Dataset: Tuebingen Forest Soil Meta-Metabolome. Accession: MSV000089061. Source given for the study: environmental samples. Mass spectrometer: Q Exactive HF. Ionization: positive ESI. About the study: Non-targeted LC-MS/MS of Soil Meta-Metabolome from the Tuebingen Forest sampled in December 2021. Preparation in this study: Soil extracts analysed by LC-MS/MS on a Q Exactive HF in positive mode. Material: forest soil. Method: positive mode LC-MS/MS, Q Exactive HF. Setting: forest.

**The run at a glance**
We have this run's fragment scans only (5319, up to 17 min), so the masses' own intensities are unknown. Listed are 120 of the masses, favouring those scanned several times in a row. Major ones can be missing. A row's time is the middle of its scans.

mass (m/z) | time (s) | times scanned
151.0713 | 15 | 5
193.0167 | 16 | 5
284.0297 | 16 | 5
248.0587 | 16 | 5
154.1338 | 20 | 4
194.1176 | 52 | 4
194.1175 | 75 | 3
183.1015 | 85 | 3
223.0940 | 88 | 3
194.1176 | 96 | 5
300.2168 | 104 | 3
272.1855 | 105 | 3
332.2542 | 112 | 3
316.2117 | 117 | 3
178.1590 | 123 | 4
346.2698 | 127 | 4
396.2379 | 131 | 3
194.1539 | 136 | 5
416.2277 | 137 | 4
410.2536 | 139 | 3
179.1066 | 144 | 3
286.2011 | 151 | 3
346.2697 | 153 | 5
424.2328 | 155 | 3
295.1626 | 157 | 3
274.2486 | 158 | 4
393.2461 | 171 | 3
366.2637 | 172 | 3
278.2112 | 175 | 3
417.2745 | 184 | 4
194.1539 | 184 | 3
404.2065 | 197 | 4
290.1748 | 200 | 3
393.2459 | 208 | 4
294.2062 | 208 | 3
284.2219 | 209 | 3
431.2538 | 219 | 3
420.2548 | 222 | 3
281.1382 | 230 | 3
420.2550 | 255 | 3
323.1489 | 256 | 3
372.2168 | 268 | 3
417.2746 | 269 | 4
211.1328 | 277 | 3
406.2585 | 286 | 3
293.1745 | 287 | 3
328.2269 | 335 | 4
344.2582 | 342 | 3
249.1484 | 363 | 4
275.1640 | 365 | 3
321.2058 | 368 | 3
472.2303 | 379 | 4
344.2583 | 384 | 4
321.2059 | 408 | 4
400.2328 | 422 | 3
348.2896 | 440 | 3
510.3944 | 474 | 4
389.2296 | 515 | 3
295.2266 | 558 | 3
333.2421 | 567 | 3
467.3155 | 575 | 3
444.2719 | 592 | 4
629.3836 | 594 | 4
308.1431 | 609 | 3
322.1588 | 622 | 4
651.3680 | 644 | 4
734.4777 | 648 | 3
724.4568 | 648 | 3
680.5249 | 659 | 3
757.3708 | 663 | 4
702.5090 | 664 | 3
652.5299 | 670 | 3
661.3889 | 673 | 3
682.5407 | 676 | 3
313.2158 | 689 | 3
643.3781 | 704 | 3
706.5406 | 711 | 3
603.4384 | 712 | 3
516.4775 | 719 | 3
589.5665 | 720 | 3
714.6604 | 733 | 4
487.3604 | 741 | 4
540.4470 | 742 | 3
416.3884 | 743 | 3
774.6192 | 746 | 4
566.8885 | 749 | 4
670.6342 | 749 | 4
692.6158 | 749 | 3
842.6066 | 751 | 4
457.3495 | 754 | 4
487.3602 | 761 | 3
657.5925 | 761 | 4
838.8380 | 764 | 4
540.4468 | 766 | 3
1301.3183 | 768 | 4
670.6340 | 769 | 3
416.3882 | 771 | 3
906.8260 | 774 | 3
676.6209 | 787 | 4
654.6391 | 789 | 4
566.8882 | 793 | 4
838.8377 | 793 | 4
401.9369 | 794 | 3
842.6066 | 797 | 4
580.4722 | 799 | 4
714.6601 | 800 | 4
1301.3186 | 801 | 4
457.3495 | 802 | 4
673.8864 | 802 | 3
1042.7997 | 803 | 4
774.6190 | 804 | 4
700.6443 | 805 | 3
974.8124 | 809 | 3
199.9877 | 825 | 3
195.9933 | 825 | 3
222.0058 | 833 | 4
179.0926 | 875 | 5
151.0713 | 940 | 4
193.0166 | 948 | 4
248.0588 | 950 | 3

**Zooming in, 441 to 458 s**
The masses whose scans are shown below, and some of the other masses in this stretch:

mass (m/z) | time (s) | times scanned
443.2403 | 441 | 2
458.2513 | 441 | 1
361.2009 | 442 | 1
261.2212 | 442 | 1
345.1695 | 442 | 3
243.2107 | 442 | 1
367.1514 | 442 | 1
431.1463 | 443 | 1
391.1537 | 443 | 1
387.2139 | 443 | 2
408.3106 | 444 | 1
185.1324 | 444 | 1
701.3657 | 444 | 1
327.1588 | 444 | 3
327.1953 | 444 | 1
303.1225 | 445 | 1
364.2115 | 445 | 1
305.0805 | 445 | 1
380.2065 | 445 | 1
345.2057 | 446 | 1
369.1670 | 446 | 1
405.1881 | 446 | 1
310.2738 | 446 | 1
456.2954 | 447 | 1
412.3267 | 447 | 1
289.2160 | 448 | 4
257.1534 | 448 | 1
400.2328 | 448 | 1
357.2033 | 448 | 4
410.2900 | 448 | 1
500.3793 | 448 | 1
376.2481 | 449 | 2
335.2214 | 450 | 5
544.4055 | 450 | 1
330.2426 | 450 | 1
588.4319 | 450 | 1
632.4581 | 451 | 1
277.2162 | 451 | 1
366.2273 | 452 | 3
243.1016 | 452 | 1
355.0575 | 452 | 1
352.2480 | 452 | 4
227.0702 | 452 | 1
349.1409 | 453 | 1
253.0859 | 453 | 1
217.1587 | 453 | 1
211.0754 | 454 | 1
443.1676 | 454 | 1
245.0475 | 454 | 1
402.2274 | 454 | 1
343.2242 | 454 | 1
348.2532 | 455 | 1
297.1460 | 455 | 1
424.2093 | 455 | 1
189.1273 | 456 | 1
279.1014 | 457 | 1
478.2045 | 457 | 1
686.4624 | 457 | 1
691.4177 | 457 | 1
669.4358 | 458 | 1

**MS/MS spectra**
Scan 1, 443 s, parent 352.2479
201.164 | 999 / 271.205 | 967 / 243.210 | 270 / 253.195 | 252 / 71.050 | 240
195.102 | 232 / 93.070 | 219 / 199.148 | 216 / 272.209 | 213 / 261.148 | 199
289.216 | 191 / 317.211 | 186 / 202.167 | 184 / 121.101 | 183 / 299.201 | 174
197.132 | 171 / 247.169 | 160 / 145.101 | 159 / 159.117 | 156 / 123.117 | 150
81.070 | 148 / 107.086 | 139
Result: C20H34NO4+; most likely C20H30O4 as [M+NH4]+. No structure assigned. Confidence 0.94.
Possible structures for C20H30O4 [M+NH4]+ (probability): 0.06 CC12CCC3(C1)C(=O)CC1C(C)(C(=O)O)CCCC1(C)C3C(O)C2 | 0.05 CC12CCOC1C1C(=O)CC3C(C)(C(=O)O)CCCC3(C)C1CC2 | 0.89 not listed
Fragment ions: 71.050 C4H7O+ | 81.070 C6H9+ | 93.070 C7H9+ | 107.086 C8H11+ | 195.102 C11H15O3+ (loss of C9H19NO) | 201.164 C15H21+ (loss of C5H13NO4) | 243.210 C18H27+ (loss of C2H7NO4) | 247.169 C16H23O2+ (loss of C4H11NO2) | 253.195 C19H25+ | 271.205 C19H27O+ | 289.216 C19H29O2+ (loss of CH5NO2) | 299.201 C20H27O2+ (loss of 2 H2O + NH3) | 317.211 C20H29O3+ (loss of H2O + NH3)

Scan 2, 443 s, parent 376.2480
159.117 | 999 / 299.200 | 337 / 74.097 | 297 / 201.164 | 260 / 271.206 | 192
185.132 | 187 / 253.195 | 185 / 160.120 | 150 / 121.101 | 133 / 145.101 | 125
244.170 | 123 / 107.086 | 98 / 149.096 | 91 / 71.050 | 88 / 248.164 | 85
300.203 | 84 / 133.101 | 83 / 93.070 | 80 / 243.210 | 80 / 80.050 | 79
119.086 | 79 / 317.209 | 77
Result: The ion is C22H34NO4+. Confidence 1.00.
Fragment ions: 71.050 C4H7O+ | 93.070 C7H9+ | 107.086 C8H11+ | 119.086 C9H11+ | 185.132 C14H17+ (loss of C8H17NO4) | 201.164 C15H21+ (loss of C7H13NO4) | 243.210 C18H27+ (loss of C4H7NO4) | 244.170 C16H22NO+ (loss of C6H12O3) | 248.164 C15H22NO2+ (loss of C7H12O2) | 253.195 C19H25+ (loss of C3H9NO4) | 271.206 C19H27O+ (loss of C3H7NO3) | 299.200 C20H27O2+ (loss of C2H7NO2)

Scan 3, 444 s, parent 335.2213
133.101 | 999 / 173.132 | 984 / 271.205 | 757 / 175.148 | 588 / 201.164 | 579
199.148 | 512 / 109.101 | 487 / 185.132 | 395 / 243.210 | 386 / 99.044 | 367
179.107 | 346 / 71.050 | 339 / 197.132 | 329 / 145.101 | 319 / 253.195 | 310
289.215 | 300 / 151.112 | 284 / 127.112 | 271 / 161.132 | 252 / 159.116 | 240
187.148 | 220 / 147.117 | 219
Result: C20H31O4+; most likely C20H30O4 as [M+H]+. No structure assigned. Confidence 0.96.
Fragment ions: 71.050 C4H7O+ | 99.044 C5H7O2+ | 109.101 C8H13+ | 127.112 C8H15O+ | 151.112 C10H15O+ (loss of C10H16O3) | 161.132 C12H17+ (loss of C8H14O4) | 175.148 C13H19+ (loss of C7H12O4) | 179.107 C11H15O2+ (loss of C9H16O2) | 185.132 C14H17+ (loss of C6H14O4) | 187.148 C14H19+ (loss of C6H12O4) | 199.148 C15H19+ (loss of C5H12O4) | 201.164 C15H21+ (loss of C5H10O4) | 243.210 C18H27+ (loss of C2H4O4) | 253.195 C19H25+ | 271.205 C19H27O+ (loss of CH2O2 + H2O)

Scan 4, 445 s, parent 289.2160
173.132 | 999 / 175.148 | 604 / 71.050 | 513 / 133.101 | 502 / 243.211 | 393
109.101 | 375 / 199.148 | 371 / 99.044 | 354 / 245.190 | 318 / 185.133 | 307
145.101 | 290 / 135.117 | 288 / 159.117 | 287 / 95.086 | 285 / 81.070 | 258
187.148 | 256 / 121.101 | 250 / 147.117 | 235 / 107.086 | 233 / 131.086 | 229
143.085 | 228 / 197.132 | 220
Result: The ion is C19H29O2+. Confidence 1.00.
Fragment ions: 71.050 C4H7O+ | 81.070 C6H9+ | 95.086 C7H11+ (loss of C12H18O2) | 99.044 C5H7O2+ (loss of C14H22) | 107.086 C8H11+ (loss of C11H18O2) | 109.101 C8H13+ (loss of C11H16O2) | 143.085 C11H11+ (loss of C8H18O2) | 175.148 C13H19+ (loss of C6H10O2) | 185.133 C14H17+ (loss of C5H12O2) | 187.148 C14H19+ (loss of C5H10O2) | 199.148 C15H19+ (loss of C4H10O2) | 243.211 C18H27+ (loss of CH2O2) | 245.190 C17H25O+ (loss of C2H4O)

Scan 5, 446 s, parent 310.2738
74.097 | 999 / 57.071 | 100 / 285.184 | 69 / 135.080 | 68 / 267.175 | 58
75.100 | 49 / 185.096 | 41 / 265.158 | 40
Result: The ion is C19H36NO2+. Confidence 0.98.
Fragment ions: 57.071 C4H9+ | 74.097 C4H12N+ | 135.080 C9H11O+

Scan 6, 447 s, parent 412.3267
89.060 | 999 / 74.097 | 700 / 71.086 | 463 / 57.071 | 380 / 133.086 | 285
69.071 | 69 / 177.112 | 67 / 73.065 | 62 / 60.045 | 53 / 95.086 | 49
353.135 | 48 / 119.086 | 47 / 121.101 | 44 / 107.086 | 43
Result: The ion is C20H46NO7+. Confidence 0.99. Class: Organooxygen compounds.
Fragment ions: 57.071 C4H9+ | 69.071 C5H9+ | 71.086 C5H11+ | 73.065 C4H9O+ | 89.060 C4H9O2+ | 95.086 C7H11+ | 107.086 C8H11+ | 119.086 C9H11+ | 177.112 C8H17O4+

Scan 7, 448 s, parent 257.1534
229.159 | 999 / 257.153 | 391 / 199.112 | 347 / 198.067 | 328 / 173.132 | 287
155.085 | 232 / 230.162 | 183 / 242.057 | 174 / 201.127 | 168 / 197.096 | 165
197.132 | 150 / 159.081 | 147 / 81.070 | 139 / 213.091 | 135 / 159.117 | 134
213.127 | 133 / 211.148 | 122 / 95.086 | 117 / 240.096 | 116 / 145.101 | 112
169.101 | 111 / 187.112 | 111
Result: The ion is C17H21O2+. Confidence 1.00.
Fragment ions: 81.070 C6H9+ (loss of C11H12O2) | 95.086 C7H11+ (loss of C10H10O2) | 155.085 C12H11+ (loss of C5H10O2) | 159.081 C11H11O+ (loss of C6H10O) | 169.101 C13H13+ (loss of C4H8O2) | 187.112 C13H15O+ (loss of C4H6O) | 197.096 C14H13O+ (loss of C3H8O) | 197.132 C15H17+ (loss of C2H4O2) | 199.112 C14H15O+ (loss of C3H6O) | 201.127 C14H17O+ (loss of C3H4O) | 211.148 C16H19+ (loss of CH2O2) | 213.091 C14H13O2+ (loss of C3H8) | 213.127 C15H17O+ (loss of C2H4O) | 229.159 C16H21O+ (loss of CO) | 257.153 C17H21O2+ precursor

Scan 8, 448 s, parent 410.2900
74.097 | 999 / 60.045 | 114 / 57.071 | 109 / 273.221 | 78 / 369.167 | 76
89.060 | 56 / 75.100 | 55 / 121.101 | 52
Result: The ion is C23H40NO5+. Confidence 0.98.
Fragment ions: 57.071 C4H9+ | 273.221 C19H29O+ (loss of C4H11NO4)

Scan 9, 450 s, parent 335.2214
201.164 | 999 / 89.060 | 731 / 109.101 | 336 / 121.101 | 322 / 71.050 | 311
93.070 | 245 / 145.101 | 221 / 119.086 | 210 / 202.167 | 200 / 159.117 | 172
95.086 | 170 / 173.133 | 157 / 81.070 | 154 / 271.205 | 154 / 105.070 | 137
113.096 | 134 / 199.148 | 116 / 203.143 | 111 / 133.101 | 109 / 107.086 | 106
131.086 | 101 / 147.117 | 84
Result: C20H31O4+; most likely C20H30O4 as [M+H]+. No structure assigned. Confidence 0.93.
Possible structures for C20H30O4 [M+H]+ (probability): 0.08 CC(C)C1(O)C=C2C(=O)CC3C(C)(C(=O)O)CCCC3(C)C2CC1 | 0.04 CC1(C(=O)O)CCCC2(C)C3CC4OC(C)(C)C4(O)C=C3CCC12 | 0.88 not listed
Fragment ions: 71.050 C4H7O+ | 81.070 C6H9+ | 93.070 C7H9+ | 95.086 C7H11+ | 105.070 C8H9+ | 107.086 C8H11+ | 109.101 C8H13+ | 113.096 C7H13O+ | 119.086 C9H11+ | 199.148 C15H19+ (loss of C5H12O4) | 201.164 C15H21+ (loss of C5H10O4) | 203.143 C14H19O+ (loss of C6H12O3) | 271.205 C19H27O+ (loss of CH2O2 + H2O)

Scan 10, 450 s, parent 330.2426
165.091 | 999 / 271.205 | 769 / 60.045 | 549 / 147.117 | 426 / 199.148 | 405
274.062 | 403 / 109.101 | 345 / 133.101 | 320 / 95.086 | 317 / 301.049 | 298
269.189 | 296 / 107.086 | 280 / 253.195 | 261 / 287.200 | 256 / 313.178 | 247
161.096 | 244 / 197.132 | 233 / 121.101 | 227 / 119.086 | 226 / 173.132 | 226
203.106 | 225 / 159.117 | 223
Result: The ion is C21H32NO2+. Confidence 0.94.
Fragment ions: 60.045 C2H6NO+ | 95.086 C7H11+ | 107.086 C8H11+ | 109.101 C8H13+ | 119.086 C9H11+ | 161.096 C11H13O+ (loss of C10H19NO) | 165.091 C10H13O2+ (loss of C11H19N) | 197.132 C15H17+ (loss of C6H15NO2) | 199.148 C15H19+ (loss of C6H13NO2) | 203.106 C13H15O2+ (loss of C8H17N) | 253.195 C19H25+ (loss of C2H7NO2) | 269.189 C19H25O+ (loss of C2H7NO) | 271.205 C19H27O+ (loss of C2H5NO)

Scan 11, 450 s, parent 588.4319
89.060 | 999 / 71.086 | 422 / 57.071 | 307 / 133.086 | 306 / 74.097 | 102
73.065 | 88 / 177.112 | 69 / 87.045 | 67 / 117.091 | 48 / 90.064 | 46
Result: C28H62NO11+; most likely C28H58O11 as [M+NH4]+. No structure assigned. Confidence 0.98. Class: Organooxygen compounds.
Possible structures for C28H58O11 [M+NH4]+ (probability): 0.50 CCCCCCCCOCCOCCOCCOCCOCCOCCOCCOCCOCCOCCO | 0.06 CCCCC(CC)COCCOCCOCCOCCOCCOCCOCCOCCOCCOCCO | 0.44 not listed
Fragment ions: 57.071 C4H9+ | 71.086 C5H11+ | 73.065 C4H9O+ | 87.045 C4H7O2+ | 89.060 C4H9O2+ | 117.091 C6H13O2+ | 177.112 C8H17O4+

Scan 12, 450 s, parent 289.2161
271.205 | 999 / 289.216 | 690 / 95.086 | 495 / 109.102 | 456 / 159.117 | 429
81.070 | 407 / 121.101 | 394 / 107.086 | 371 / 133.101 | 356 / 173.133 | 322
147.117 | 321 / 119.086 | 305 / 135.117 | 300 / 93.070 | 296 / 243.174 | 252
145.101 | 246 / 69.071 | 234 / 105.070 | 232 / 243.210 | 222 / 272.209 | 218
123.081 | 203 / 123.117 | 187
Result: The ion is C19H29O2+. Confidence 1.00.
Fragment ions: 69.071 C5H9+ | 81.070 C6H9+ | 93.070 C7H9+ (loss of C12H20O2) | 95.086 C7H11+ (loss of C12H18O2) | 105.070 C8H9+ (loss of C11H20O2) | 107.086 C8H11+ (loss of C11H18O2) | 109.102 C8H13+ (loss of C11H16O2) | 119.086 C9H11+ (loss of C10H18O2) | 123.081 C8H11O+ (loss of C11H18O) | 243.174 C17H23O+ (loss of C2H6O) | 243.210 C18H27+ (loss of CH2O2) | 271.205 C19H27O+ (loss of H2O) | 289.216 C19H29O2+ precursor

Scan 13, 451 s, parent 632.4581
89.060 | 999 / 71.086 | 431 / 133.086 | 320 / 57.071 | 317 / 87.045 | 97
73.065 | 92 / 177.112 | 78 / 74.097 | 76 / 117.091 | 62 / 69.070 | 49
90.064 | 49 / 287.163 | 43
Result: The ion is C30H66NO12+. Confidence 0.99. Class: Organooxygen compounds.
Fragment ions: 57.071 C4H9+ | 69.070 C5H9+ | 71.086 C5H11+ | 73.065 C4H9O+ | 87.045 C4H7O2+ | 89.060 C4H9O2+ | 117.091 C6H13O2+ | 177.112 C8H17O4+

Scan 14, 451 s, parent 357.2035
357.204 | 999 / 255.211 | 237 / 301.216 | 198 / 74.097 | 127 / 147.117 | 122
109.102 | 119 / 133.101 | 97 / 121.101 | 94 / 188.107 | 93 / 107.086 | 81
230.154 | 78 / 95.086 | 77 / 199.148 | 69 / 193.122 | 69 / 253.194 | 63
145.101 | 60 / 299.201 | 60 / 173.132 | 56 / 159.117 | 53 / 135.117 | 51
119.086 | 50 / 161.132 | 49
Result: C20H30NaO4+; most likely C20H30O4 as [M+Na]+. No structure assigned. Confidence 0.94.
Fragment ions: 95.086 C7H11+ | 107.086 C8H11+ | 109.102 C8H13+ | 119.086 C9H11+ | 161.132 C12H17+ (loss of C8H13NaO4) | 193.122 C12H17O2+ (loss of C8H13NaO2) | 199.148 C15H19+ (loss of C5H11NaO4) | 255.211 C19H27+ (loss of CH3NaO4) | 299.201 C20H27O2+ | 357.204 C20H30NaO4+ precursor

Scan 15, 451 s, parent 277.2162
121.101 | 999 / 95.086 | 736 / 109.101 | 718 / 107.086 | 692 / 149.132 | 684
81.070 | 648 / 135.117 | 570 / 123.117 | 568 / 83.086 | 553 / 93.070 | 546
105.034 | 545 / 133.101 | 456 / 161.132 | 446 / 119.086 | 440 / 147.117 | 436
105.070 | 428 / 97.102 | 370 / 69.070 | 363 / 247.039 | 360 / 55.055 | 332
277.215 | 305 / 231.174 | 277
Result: The ion is C18H29O2+. Confidence 1.00. Class: Fatty Acyls.
Fragment ions: 55.055 C4H7+ | 69.070 C5H9+ | 81.070 C6H9+ (loss of C12H20O2) | 83.086 C6H11+ (loss of C12H18O2) | 93.070 C7H9+ (loss of C11H20O2) | 95.086 C7H11+ (loss of C11H18O2) | 97.102 C7H13+ (loss of C11H16O2) | 105.034 C7H5O+ (loss of C11H24O) | 105.070 C8H9+ (loss of C10H20O2) | 107.086 C8H11+ (loss of C10H18O2) | 109.101 C8H13+ (loss of C10H16O2) | 119.086 C9H11+ (loss of C9H18O2) | 149.132 C11H17+ (loss of C7H12O2) | 161.132 C12H17+ (loss of C6H12O2) | 231.174 C16H23O+ (loss of C2H6O) | 277.215 C18H29O2+ precursor

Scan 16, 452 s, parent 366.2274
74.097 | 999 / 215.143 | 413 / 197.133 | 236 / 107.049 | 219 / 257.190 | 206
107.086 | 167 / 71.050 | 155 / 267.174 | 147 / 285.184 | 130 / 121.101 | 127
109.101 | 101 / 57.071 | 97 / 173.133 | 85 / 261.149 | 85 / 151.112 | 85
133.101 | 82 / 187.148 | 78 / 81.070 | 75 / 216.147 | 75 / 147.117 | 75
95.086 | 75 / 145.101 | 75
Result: The ion is C20H32NO5+. Confidence 0.99.
Fragment ions: 57.071 C4H9+ | 71.050 C4H7O+ | 81.070 C6H9+ | 95.086 C7H11+ | 107.049 C7H7O+ | 107.086 C8H11+ | 109.101 C8H13+ | 151.112 C10H15O+ | 187.148 C14H19+ (loss of C6H13NO5) | 197.133 C15H17+ | 215.143 C15H19O+ (loss of C5H13NO4) | 257.190 C18H25O+ (loss of C2H7NO4) | 261.149 C16H21O3+ (loss of C4H11NO2) | 267.174 C19H23O+ | 285.184 C19H25O2+

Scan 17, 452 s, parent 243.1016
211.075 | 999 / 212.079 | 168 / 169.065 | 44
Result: The ion is C15H15O3+. Confidence 0.95.
Fragment ions: 169.065 C12H9O+ (loss of C3H6O2) | 211.075 C14H11O2+ (loss of CH4O)

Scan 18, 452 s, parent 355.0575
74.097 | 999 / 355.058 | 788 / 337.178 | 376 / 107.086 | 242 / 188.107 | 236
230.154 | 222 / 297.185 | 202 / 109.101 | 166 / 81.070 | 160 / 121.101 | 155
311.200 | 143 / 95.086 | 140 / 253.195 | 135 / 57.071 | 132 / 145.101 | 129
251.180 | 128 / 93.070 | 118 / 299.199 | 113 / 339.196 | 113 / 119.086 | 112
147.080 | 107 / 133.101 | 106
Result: Small ions: 147.080 C10H11O+, 119.086 C9H11+, 109.101 C8H13+, 107.086 C8H11+, 95.086 C7H11+, 93.070 C7H9+, 81.070 C6H9+, 74.097 C4H12N+.

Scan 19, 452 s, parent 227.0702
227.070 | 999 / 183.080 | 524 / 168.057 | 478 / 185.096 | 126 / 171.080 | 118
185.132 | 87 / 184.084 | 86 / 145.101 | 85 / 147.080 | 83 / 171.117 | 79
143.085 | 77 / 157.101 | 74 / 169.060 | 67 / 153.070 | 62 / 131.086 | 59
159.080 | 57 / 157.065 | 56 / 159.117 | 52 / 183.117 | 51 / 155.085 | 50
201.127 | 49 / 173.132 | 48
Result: C14H11O3+; most likely C14H10O3 as [M+H]+. No structure assigned. Confidence 0.76.
Fragment ions: 143.085 C11H11+ (loss of C3O3) | 153.070 C12H9+ (loss of C2H2O3) | 155.085 C12H11+ (loss of C2O3) | 157.065 C11H9O+ (loss of C3H2O2) | 168.057 C12H8O+• | 171.080 C12H11O+ (loss of C2O2) | 183.080 C13H11O+ (loss of CO2) | 227.070 C14H11O3+ precursor

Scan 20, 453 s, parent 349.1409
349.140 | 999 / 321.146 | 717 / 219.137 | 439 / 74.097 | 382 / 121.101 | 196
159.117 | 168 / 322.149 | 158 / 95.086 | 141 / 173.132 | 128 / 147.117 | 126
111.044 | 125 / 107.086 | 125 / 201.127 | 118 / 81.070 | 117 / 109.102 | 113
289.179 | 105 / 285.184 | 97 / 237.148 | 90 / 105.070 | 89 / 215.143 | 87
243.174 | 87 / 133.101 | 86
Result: The ion is C20H22NaO4+. This ion alone may not settle the call. Confidence 0.98.
Fragment ions: 81.070 C6H9+ | 95.086 C7H11+ | 105.070 C8H9+ | 107.086 C8H11+ | 109.102 C8H13+ | 111.044 C6H7O2+ | 201.127 C14H17O+ (loss of C6H5NaO3) | 215.143 C15H19O+ (loss of C5H3NaO3) | 219.137 C14H19O2+ (loss of C6H3NaO2) | 321.146 C19H22NaO3+ (loss of CO) | 349.140 C20H22NaO4+ precursor

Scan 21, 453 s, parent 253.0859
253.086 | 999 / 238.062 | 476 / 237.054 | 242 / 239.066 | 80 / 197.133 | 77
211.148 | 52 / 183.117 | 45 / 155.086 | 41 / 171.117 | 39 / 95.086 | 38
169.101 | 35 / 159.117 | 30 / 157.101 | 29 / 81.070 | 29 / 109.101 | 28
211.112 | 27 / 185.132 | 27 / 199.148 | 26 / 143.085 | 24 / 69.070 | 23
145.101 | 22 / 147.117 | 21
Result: C16H13O3+; most likely C16H12O3 as [M+H]+. No structure assigned. Confidence 0.81.
Fragment ions: 155.086 C12H11+ (loss of C4H2O3) | 169.101 C13H13+ (loss of C3O3) | 237.054 C15H9O3+ (loss of CH4) | 238.062 C15H10O3+• | 253.086 C16H13O3+ precursor

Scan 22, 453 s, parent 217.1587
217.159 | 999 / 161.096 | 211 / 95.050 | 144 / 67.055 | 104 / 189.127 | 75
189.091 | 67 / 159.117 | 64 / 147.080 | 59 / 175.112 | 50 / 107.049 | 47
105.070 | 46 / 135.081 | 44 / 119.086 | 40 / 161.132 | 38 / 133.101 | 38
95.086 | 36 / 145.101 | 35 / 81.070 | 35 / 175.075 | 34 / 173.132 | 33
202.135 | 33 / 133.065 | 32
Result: The ion is C15H21O+. Confidence 1.00.
Fragment ions: 67.055 C5H7+ (loss of C10H14O) | 81.070 C6H9+ (loss of C9H12O) | 95.050 C6H7O+ (loss of C9H14) | 95.086 C7H11+ (loss of C8H10O) | 105.070 C8H9+ (loss of C7H12O) | 107.049 C7H7O+ (loss of C8H14) | 119.086 C9H11+ (loss of C6H10O) | 133.065 C9H9O+ (loss of C6H12) | 135.081 C9H11O+ (loss of C6H10) | 147.080 C10H11O+ (loss of C5H10) | 161.096 C11H13O+ (loss of C4H8) | 161.132 C12H17+ (loss of C3H4O) | 175.112 C12H15O+ (loss of C3H6) | 189.127 C13H17O+ (loss of C2H4) | 202.135 C14H18O+• | 217.159 C15H21O+ precursor

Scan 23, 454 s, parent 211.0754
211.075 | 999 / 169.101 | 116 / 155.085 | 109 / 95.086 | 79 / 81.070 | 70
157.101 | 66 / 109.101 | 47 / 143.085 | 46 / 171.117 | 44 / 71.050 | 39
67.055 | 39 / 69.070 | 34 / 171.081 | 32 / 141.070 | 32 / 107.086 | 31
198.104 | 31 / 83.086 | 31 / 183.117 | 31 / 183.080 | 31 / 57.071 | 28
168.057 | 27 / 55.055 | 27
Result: Tentative composition C14H11O2+. The call may need more than this one scan.

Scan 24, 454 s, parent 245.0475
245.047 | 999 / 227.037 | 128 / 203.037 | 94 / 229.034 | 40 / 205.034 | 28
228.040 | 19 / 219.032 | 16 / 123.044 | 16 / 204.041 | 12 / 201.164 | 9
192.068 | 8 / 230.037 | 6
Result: C13H10ClN2O+; most likely C13H9ClN2O as [M+H]+. No structure assigned. Confidence 0.99.
Possible structures for C13H9ClN2O [M+H]+ (probability): 0.09 1-(7-chloro-9H-pyrido[3,4-b]indol-1-yl)ethanone, CC(=O)c1nccc2c1[nH]c1cc(Cl)ccc12 | 0.04 CC(=O)c1nccc2c1[nH]c1ccc(Cl)cc12 (in silico) | 0.03 CC(=O)c1nccc2c1[nH]c1c(Cl)cccc12 (in silico) | 0.84 not listed
Fragment ions: 203.037 C11H8ClN2+ (loss of C2H2O) | 219.032 C11H8ClN2O+ (loss of C2H2) | 227.037 C13H8ClN2+ (loss of H2O) | 245.047 C13H10ClN2O+ precursor

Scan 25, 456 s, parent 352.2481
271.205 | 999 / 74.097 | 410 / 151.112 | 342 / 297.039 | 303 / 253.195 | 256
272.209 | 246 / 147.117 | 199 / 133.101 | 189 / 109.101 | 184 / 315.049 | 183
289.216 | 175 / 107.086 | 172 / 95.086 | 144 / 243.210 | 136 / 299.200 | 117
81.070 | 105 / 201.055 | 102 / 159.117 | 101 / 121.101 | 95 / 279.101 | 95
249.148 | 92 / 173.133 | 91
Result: The ion is C20H34NO4+. Confidence 1.00.
Fragment ions: 81.070 C6H9+ | 95.086 C7H11+ | 107.086 C8H11+ | 109.101 C8H13+ | 151.112 C10H15O+ | 243.210 C18H27+ (loss of C2H7NO4) | 249.148 C15H21O3+ (loss of C5H13NO) | 253.195 C19H25+ | 271.205 C19H27O+ | 289.216 C19H29O2+ (loss of CH5NO2) | 299.200 C20H27O2+ (loss of 2 H2O + NH3)

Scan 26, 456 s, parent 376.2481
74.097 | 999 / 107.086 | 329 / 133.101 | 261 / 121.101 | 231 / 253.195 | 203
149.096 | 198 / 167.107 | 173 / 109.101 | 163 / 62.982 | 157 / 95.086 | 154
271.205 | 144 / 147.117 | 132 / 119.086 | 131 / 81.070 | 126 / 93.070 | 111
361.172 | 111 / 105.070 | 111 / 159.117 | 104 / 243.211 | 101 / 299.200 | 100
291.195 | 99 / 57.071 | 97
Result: The ion is C22H34NO4+. Confidence 0.99.
Fragment ions: 57.071 C4H9+ | 74.097 C4H12N+ | 81.070 C6H9+ | 93.070 C7H9+ | 95.086 C7H11+ | 105.070 C8H9+ | 107.086 C8H11+ | 109.101 C8H13+ | 119.086 C9H11+ | 167.107 C10H15O2+ | 243.211 C18H27+ (loss of C4H7NO4) | 253.195 C19H25+ (loss of C3H9NO4) | 271.205 C19H27O+ (loss of C3H7NO3) | 291.195 C18H27O3+ (loss of C4H7NO) | 299.200 C20H27O2+ (loss of C2H7NO2)

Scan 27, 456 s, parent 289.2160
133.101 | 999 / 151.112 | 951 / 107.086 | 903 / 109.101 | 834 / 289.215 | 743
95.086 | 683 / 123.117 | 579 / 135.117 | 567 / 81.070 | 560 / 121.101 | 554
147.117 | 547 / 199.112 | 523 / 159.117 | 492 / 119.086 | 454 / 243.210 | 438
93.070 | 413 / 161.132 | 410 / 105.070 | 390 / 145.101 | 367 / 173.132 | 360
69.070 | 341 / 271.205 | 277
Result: The ion is C19H29O2+. Confidence 1.00.
Fragment ions: 69.070 C5H9+ | 81.070 C6H9+ | 93.070 C7H9+ (loss of C12H20O2) | 95.086 C7H11+ (loss of C12H18O2) | 105.070 C8H9+ (loss of C11H20O2) | 107.086 C8H11+ (loss of C11H18O2) | 109.101 C8H13+ (loss of C11H16O2) | 119.086 C9H11+ (loss of C10H18O2) | 151.112 C10H15O+ (loss of C9H14O) | 161.132 C12H17+ (loss of C7H12O2) | 289.215 C19H29O2+ precursor

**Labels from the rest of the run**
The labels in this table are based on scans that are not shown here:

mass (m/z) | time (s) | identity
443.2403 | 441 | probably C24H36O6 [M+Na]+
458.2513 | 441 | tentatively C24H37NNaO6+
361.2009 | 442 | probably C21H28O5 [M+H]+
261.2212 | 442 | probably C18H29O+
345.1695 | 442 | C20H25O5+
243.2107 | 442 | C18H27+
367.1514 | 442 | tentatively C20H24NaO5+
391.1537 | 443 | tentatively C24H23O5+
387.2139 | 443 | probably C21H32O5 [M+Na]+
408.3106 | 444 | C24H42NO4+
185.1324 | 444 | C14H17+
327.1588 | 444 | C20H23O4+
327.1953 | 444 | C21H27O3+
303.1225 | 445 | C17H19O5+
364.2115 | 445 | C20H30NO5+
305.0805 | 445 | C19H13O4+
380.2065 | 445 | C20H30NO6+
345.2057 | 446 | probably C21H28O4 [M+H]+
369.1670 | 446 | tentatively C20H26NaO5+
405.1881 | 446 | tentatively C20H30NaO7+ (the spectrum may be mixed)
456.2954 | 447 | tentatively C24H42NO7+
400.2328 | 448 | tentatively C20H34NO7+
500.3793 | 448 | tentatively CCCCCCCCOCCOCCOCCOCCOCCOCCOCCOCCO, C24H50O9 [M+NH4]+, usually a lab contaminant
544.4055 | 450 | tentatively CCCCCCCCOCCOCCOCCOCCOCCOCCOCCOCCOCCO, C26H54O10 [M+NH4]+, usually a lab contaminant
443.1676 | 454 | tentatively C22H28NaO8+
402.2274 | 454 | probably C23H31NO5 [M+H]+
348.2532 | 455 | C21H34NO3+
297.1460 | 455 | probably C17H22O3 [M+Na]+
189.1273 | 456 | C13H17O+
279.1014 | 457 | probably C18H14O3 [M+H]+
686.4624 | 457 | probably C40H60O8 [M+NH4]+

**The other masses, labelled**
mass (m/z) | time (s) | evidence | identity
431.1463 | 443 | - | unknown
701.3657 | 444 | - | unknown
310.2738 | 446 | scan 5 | C19H36NO2+
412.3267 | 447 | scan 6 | C20H46NO7+
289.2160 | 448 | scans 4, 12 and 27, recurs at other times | C19H29O2+ (perhaps background, or a peak's tail)
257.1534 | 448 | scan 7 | C17H21O2+
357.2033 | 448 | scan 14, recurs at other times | probably C20H30O4 [M+Na]+ (perhaps background, or a peak's tail)
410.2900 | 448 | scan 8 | C23H40NO5+
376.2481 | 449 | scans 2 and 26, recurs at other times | C22H34NO4+ (perhaps background, or a peak's tail)
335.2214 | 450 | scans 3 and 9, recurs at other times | probably C20H30O4 [M+H]+ (perhaps background, or a peak's tail)
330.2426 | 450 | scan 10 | C21H32NO2+
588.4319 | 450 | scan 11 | probably C28H58O11 [M+NH4]+
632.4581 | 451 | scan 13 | C30H66NO12+
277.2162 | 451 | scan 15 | C18H29O2+
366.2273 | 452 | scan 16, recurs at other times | C20H32NO5+ (perhaps background, or a peak's tail)
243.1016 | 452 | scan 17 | C15H15O3+
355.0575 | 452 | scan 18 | unknown
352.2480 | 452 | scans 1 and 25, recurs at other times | probably C20H30O4 [M+NH4]+ (perhaps background, or a peak's tail)
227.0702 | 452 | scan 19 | probably C14H10O3 [M+H]+
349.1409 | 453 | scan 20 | probably C20H22NaO4+
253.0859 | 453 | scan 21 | probably C16H12O3 [M+H]+
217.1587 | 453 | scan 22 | C15H21O+
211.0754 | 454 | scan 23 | tentatively C14H11O2+
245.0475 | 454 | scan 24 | probably C13H9ClN2O [M+H]+
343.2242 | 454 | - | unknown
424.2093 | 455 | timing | probably [M+Na]+ of the molecule that gives 402.2274 (C23H31NO5)
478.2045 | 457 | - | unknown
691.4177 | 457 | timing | probably [M+Na]+ of the molecule that gives 686.4624 (C40H60O8)
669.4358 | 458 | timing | probably [M+H]+ of the molecule that gives 686.4624 (C40H60O8)

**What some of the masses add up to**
- At 454 s, 2 masses probably come from one molecule, C23H31NO5: 402.2274 [M+H]+ and 424.2093 [M+Na]+.
- At 457 s, 3 masses probably come from one molecule, C40H60O8: 686.4624 [M+NH4]+, 669.4358 [M+H]+ and 691.4177 [M+Na]+.